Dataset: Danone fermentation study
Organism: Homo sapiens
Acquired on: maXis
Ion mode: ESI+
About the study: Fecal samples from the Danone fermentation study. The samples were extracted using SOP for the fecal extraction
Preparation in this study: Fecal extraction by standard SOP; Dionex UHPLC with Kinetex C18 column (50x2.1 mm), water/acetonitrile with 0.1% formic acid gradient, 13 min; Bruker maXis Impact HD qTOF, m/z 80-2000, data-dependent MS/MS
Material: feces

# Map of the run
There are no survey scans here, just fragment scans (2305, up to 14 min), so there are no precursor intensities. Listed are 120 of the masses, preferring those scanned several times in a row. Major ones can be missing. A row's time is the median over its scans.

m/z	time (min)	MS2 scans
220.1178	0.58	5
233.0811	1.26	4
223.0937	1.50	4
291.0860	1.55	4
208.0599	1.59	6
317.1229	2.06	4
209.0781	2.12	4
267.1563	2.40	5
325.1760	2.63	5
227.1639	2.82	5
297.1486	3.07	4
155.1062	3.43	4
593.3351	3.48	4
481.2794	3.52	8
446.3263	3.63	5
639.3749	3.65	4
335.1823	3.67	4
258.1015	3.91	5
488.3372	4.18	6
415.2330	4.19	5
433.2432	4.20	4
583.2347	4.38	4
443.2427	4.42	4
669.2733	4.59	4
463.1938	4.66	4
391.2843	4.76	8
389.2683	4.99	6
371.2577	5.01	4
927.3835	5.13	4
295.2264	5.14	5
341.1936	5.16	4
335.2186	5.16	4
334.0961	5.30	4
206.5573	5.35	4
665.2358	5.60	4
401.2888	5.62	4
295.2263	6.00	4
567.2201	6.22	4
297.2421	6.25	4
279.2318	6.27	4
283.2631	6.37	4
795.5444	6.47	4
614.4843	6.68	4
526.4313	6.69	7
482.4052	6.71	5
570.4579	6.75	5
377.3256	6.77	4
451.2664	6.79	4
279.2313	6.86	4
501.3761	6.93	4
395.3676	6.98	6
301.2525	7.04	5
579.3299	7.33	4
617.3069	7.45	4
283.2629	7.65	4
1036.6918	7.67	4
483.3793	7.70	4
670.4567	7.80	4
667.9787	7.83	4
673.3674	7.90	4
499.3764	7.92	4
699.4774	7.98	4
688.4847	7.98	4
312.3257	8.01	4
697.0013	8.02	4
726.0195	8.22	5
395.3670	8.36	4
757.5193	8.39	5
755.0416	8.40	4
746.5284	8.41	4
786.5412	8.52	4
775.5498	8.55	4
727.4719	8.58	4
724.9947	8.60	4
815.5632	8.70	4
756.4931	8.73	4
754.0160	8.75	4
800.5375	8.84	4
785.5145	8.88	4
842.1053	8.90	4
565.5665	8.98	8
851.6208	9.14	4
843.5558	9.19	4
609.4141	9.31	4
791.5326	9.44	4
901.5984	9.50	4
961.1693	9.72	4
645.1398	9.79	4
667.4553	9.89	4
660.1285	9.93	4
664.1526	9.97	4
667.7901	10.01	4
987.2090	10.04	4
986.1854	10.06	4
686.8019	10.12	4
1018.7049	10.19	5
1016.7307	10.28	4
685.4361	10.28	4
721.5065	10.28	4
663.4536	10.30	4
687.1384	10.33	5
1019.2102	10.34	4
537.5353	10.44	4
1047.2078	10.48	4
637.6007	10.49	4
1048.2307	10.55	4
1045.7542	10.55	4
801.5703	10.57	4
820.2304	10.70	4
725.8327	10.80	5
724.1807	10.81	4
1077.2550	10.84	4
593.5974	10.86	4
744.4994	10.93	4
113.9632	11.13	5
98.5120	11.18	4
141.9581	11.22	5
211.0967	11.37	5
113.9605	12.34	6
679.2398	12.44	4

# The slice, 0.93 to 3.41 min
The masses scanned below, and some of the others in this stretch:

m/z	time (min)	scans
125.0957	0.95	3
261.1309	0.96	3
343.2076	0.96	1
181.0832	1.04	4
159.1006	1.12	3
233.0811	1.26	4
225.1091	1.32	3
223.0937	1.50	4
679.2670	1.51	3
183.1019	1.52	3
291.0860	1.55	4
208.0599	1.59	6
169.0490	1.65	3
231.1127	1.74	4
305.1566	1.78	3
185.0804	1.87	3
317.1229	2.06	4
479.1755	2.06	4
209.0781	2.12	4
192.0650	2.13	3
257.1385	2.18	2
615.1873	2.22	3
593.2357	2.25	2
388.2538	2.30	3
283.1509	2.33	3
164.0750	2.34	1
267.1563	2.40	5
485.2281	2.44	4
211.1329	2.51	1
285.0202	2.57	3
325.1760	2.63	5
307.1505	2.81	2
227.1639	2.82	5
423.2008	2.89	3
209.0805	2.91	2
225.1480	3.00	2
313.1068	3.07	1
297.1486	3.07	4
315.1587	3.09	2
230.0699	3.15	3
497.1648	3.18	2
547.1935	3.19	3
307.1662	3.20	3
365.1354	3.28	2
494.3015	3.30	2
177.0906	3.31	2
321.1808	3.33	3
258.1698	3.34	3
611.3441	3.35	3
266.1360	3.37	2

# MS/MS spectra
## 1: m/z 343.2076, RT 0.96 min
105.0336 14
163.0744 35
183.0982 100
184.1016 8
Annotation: Composition C16H32NaO6+; not identified further.
Assigned peaks:
183.0982: C8H16NaO3+
163.0744: C10H11O2+
105.0336: C7H5O+

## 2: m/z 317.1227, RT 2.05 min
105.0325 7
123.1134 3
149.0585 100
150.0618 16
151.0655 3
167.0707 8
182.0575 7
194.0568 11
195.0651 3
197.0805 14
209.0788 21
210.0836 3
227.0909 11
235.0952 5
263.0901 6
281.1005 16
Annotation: Composition C14H21O8+; not identified further. Possibly formed in the source.
Assigned peaks:
281.1005: C14H17O6+
263.0901: C14H15O5+
235.0952: C13H15O4+
227.0909: C11H15O5+
197.0805: C10H13O4+
194.0568: C10H10O4+•
167.0707: C9H11O3+
149.0585: C9H9O2+
105.0325: C7H5O+

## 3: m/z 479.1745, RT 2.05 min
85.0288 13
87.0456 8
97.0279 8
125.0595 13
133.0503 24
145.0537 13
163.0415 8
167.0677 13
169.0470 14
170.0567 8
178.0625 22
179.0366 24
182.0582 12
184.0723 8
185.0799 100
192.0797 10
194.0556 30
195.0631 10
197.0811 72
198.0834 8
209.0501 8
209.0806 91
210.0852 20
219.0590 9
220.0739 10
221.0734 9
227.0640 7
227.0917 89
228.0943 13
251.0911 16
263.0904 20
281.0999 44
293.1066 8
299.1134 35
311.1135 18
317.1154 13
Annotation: Tentative: Kelampayoside A (C20H30O13, [M+H]+), COc1cc(OC2OC(COC3OCC(O)(CO)C3O)C(O)C(O)C2O)cc(OC)c1OC, or a close isomer. Ambiguous: 2-[(3,4,5-trihydroxyoxan-2-yl)oxymethyl]-6-(3,4,5-trimethoxyphenoxy)oxane-3,4,5-triol (COc1cc(OC2OC(COC3OCC(O)C(O)C3O)C(O)C(O)C2O)cc(OC)c1OC) fits too. Class: Organooxygen compounds.
Assigned peaks:
311.1135: C15H19O7+
299.1134: C14H19O7+
263.0904: C14H15O5+
251.0911: C13H15O5+
227.0917: C11H15O5+
209.0806: C11H13O4+
197.0811: C10H13O4+
185.0799: C9H13O4+
178.0625: C10H10O3+•
125.0595: C7H9O2+
97.0279: C5H5O2+
85.0288: C4H5O2+

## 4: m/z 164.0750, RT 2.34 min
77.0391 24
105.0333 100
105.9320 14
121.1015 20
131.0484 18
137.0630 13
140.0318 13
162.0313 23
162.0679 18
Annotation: Neutral losses: HCN to 137.0630.

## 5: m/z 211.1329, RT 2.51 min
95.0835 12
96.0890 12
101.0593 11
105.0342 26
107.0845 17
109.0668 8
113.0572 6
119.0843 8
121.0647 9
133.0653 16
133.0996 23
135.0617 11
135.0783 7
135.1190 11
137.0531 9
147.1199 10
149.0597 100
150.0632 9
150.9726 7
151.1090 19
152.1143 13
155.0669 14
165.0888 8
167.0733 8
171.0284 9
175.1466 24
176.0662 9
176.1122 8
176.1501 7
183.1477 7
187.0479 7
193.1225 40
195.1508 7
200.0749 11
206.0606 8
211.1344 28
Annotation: Composition C12H19O3+; not identified further.
Assigned peaks:
211.1344: C12H19O3+ (precursor)
193.1225: C12H17O2+
149.0597: C9H9O2+
133.0653: C9H9O+
121.0647: C8H9O+
119.0843: C9H11+
107.0845: C8H11+
105.0342: C7H5O+
101.0593: C5H9O2+

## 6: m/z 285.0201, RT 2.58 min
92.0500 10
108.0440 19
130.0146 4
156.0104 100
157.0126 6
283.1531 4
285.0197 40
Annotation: Best structure, with high confidence: Sulfachloropyridazine, Nc1ccc(S(=O)(=O)Nc2ccc(Cl)nn2)cc1 (C10H9ClN4O2S, [M+H]+). Likely class: Benzene and substituted derivatives.
Assigned peaks:
285.0197: C10H10ClN4O2S+ (precursor)
156.0104: C6H6NO2S+ from *S(=O)(=O)c1ccc(N)cc1
108.0440: C6H6NO+
92.0500: C6H6N+ from *c1ccc(N)cc1
Structure candidates for C10H9ClN4O2S [M+H]+, most likely first:
Sulfachloropyridazine, Nc1ccc(S(=O)(=O)Nc2ccc(Cl)nn2)cc1, p=91%
Sulfaclozine, Nc1ccc(S(=O)(=O)Nc2cncc(Cl)n2)cc1, p=4%
none of these, p=5%

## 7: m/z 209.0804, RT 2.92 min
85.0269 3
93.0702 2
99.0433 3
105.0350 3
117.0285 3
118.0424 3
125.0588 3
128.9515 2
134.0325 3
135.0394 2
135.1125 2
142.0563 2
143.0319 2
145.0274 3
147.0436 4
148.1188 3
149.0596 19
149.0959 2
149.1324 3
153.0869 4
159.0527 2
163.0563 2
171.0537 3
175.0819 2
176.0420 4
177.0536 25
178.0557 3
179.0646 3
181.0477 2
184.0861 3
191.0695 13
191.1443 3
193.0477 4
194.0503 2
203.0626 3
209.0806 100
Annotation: Composition C11H13O4+; not identified further.
Assigned peaks:
209.0806: C11H13O4+ (precursor)
191.0695: C11H11O3+
177.0536: C10H9O3+
149.0596: C9H9O2+
147.0436: C9H7O2+
145.0274: C9H5O2+
125.0588: C7H9O2+
99.0433: C5H7O2+
93.0702: C7H9+
Structure candidates for C11H12O4 [M+H]+, most likely first:
Sinapaldehyde, COc1cc(C=CC=O)cc(OC)c1O, p=7%
COC(=O)C1=CC2OC1(C)C1(CC1)C2=O, p=3%
none of these, p=90%

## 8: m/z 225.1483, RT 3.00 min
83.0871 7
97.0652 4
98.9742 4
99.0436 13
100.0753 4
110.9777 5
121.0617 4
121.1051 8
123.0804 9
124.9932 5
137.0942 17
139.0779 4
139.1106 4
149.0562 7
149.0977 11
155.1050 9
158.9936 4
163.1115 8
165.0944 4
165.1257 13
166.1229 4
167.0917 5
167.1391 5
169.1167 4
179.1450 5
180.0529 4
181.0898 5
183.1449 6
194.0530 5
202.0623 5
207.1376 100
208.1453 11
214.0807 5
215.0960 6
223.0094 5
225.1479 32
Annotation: Composition C13H21O3+; not identified further.
Assigned peaks:
225.1479: C13H21O3+ (precursor)
208.1453: C13H20O2+•
207.1376: C13H19O2+
163.1115: C11H15O+
139.1106: C9H15O+
123.0804: C8H11O+
99.0436: C5H7O2+
97.0652: C6H9O+
Structure candidates for C13H20O3 [M+H]+, most likely first:
CC1CC2(C)CCC(C)(C)C(O)=C2C(=O)O1, p=7%
Annuionone A, CC(=O)CCC1C2(C)COC1(C)CC(=O)C2, p=5%
none of these, p=88%

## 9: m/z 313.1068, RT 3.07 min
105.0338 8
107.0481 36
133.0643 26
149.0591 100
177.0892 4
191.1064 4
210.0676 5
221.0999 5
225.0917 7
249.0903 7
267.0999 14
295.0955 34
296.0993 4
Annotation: C18H17O5+; most likely C18H16O5 as [M+H]+. No structure assigned.
Assigned peaks:
295.0955: C18H15O4+
267.0999: C17H15O3+
249.0903: C17H13O2+
225.0917: C15H13O2+
149.0591: C9H9O2+
133.0643: C9H9O+
107.0481: C7H7O+
105.0338: C7H5O+

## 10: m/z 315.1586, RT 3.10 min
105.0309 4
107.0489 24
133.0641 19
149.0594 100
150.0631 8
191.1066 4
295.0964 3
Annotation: Composition C19H23O4+; not identified further. Likely class: Diarylheptanoids. Possibly formed in the source.
Assigned peaks:
191.1066: C12H15O2+
149.0594: C9H9O2+
133.0641: C9H9O+
107.0489: C7H7O+

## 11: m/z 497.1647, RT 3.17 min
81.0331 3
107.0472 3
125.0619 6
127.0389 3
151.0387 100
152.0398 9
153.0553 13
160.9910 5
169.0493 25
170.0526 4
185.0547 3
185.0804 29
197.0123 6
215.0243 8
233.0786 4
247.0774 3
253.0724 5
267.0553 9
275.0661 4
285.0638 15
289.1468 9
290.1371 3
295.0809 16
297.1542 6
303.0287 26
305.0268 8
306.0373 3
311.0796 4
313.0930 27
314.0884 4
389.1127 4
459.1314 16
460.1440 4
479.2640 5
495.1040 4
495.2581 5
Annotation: C23H29O12+; most likely C23H28O12 as [M+H]+. No structure assigned. Likely class: Tannins.
Assigned peaks:
295.0809: C14H15O7+
185.0804: C9H13O4+
169.0493: C8H9O4+
153.0553: C8H9O3+
151.0387: C8H7O3+
Structure candidates for C23H28O12 [M+H]+, most likely first:
COc1cc(C(=O)OCC2OC(Oc3cc(OC)c(OC)c(OC)c3)C(O)C(O)C2O)ccc1O, p=45%
none of these, p=55%

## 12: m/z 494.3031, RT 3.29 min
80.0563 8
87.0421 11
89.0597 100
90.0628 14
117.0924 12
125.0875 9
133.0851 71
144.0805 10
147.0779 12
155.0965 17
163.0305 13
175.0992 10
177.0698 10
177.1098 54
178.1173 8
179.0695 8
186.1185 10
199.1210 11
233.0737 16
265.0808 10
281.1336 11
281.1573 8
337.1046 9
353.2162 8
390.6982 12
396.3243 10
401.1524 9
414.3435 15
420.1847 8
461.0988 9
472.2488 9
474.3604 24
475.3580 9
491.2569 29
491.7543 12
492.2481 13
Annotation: Small ions: 144.0805 C10H10N+, 89.0597 C4H9O2+. Often a marker: 89.0597 (polyethylene glycol unit); isomers are possible.

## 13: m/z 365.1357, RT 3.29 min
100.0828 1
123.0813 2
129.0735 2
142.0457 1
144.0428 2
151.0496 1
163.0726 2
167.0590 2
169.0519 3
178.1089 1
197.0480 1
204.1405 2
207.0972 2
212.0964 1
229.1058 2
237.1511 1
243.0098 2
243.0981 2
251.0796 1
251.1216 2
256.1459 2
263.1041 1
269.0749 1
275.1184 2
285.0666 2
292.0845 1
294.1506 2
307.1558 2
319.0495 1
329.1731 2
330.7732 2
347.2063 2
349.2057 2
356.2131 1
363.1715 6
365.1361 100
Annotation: Tentative composition C20H22NaO5+. This scan alone may not settle the call.

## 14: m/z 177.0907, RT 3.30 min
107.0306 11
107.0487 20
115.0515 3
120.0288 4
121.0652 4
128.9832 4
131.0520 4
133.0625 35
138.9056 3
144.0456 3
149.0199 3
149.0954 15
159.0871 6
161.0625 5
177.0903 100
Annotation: Composition C11H13O2+; not identified further.

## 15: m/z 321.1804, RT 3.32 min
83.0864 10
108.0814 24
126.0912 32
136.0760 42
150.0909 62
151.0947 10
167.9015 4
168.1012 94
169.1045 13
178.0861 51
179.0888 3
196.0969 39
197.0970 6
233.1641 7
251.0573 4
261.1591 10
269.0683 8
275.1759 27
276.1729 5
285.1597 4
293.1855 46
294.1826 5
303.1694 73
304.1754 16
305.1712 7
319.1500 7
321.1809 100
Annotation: C17H25N2O4+; most likely C17H24N2O4 as [M+H]+. No structure assigned.
Assigned peaks:
321.1809: C17H25N2O4+ (precursor)
303.1694: C17H23N2O3+
293.1855: C16H25N2O3+
275.1759: C16H23N2O2+
261.1591: C15H21N2O2+
233.1641: C14H21N2O+
196.0969: C10H14NO3+
178.0861: C10H12NO2+
168.1012: C9H14NO2+
150.0909: C9H12NO+
136.0760: C8H10NO+
126.0912: C7H12NO+
108.0814: C7H10N+

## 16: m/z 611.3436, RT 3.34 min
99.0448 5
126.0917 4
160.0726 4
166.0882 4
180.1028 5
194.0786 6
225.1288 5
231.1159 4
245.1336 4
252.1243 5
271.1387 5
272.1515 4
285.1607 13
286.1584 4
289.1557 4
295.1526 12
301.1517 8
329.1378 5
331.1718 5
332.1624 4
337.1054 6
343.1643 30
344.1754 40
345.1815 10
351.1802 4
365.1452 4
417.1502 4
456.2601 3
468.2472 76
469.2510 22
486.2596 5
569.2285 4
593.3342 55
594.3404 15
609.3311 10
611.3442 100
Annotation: C33H47N4O7+; most likely C33H46N4O7 as [M+H]+. No structure assigned. Likely class: Tetrapyrroles and derivatives.
Assigned peaks:
611.3442: C33H47N4O7+ (precursor)
593.3342: C33H45N4O6+
486.2596: C26H36N3O6+
468.2472: C26H34N3O5+
365.1452: C16H21N4O6+
344.1754: C22H22N3O+
343.1643: C19H23N2O4+
337.1054: C20H17O5+
301.1517: C14H23NO6+•
295.1526: C16H23O5+
286.1584: C21H20N+
285.1607: C17H21N2O2+
271.1387: C11H19N4O4+
231.1159: C18H15+
126.0917: C7H12NO+
99.0448: C5H7O2+

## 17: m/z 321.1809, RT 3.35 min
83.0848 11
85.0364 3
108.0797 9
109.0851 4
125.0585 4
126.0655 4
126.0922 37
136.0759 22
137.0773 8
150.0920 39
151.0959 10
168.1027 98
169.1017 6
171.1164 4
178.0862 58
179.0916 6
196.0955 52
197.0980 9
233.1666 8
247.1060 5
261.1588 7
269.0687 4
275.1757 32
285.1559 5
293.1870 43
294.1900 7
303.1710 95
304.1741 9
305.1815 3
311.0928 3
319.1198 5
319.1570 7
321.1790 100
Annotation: C17H25N2O4+; most likely C17H24N2O4 as [M+H]+. No structure assigned.
Assigned peaks:
321.1790: C17H25N2O4+ (precursor)
303.1710: C17H23N2O3+
293.1870: C16H25N2O3+
275.1757: C16H23N2O2+
261.1588: C15H21N2O2+
247.1060: C13H15N2O3+
196.0955: C10H14NO3+
178.0862: C10H12NO2+
171.1164: C13H15+
169.1017: C13H13+
150.0920: C9H12NO+
136.0759: C8H10NO+
108.0797: C7H10N+
83.0848: C6H11+

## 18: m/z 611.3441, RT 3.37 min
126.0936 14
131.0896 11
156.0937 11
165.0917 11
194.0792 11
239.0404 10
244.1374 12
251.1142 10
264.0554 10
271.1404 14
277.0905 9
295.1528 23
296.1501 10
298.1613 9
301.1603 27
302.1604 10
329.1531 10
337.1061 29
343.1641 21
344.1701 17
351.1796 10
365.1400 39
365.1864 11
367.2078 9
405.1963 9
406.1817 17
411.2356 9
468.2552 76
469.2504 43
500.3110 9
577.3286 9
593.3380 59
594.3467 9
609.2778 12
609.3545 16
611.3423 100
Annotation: C33H47N4O7+; most likely C33H46N4O7 as [M+H]+. No structure assigned. Likely class: Tetrapyrroles and derivatives. This scan alone may not settle the call.
Assigned peaks:
611.3423: C33H47N4O7+ (precursor)
500.3110: C28H42N3O5+
468.2552: C22H36N4O7+•
367.2078: C18H29N3O5+•
365.1864: C22H25N2O3+
344.1701: C16H26NO7+
343.1641: C19H23N2O4+
337.1061: C20H17O5+
329.1531: C23H21O2+
302.1604: C14H24NO6+
298.1613: C10H24N3O7+
296.1501: C15H22NO5+
295.1528: C16H23O5+
277.0905: C9H15N3O7+•
271.1404: C11H19N4O4+
251.1142: C11H15N4O3+
239.0404: C8H7N4O5+
194.0792: C8H10N4O2+•
165.0917: C10H13O2+
156.0937: C12H12+•

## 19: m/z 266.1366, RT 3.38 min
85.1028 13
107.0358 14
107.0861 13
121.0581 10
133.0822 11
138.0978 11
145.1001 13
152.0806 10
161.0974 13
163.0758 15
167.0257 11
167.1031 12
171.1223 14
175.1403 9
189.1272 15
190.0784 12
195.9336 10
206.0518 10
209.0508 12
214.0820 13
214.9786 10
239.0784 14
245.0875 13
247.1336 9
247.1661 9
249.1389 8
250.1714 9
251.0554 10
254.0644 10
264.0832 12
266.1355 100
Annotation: Composition C12H21NNaO4+; not identified further. Another ion of the same compound would help confirm this.

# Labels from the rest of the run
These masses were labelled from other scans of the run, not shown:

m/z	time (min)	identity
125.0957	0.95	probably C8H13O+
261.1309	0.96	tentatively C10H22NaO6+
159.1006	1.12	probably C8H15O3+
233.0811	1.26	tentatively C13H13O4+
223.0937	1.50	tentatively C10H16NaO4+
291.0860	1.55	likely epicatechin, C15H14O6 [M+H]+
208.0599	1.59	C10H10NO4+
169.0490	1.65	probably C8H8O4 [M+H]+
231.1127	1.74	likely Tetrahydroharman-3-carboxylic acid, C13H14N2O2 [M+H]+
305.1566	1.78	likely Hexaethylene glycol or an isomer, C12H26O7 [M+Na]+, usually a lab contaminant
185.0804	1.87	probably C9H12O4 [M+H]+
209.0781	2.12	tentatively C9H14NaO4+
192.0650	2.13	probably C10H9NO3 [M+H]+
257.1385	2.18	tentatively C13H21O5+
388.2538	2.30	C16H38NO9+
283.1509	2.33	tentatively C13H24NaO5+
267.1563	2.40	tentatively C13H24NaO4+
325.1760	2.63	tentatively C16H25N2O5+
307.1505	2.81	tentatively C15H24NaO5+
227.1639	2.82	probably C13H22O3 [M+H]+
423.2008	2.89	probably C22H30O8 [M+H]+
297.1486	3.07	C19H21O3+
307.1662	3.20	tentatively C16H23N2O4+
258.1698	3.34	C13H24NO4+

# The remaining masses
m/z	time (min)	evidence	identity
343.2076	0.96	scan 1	C16H32NaO6+
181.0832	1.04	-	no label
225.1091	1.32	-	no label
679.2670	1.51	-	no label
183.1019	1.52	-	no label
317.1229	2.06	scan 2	probably C14H21O8+
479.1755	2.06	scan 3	tentatively Kelampayoside A or an isomer, C20H30O13 [M+H]+
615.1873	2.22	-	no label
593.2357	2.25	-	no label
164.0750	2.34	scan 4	no label
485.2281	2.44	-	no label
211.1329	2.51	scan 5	C12H19O3+
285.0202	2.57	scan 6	Sulfachloropyridazine, C10H9ClN4O2S [M+H]+, often an added standard
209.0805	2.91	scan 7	C11H13O4+
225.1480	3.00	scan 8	C13H21O3+
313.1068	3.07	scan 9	probably C18H16O5 [M+H]+
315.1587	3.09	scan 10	C19H23O4+
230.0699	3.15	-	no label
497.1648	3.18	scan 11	probably C23H28O12 [M+H]+
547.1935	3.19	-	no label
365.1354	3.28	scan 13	tentatively C20H22NaO5+
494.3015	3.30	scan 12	no label
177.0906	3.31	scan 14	probably C11H13O2+
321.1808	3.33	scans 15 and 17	probably C17H24N2O4 [M+H]+
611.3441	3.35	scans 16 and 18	probably C33H46N4O7 [M+H]+
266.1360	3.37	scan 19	probably C12H21NNaO4+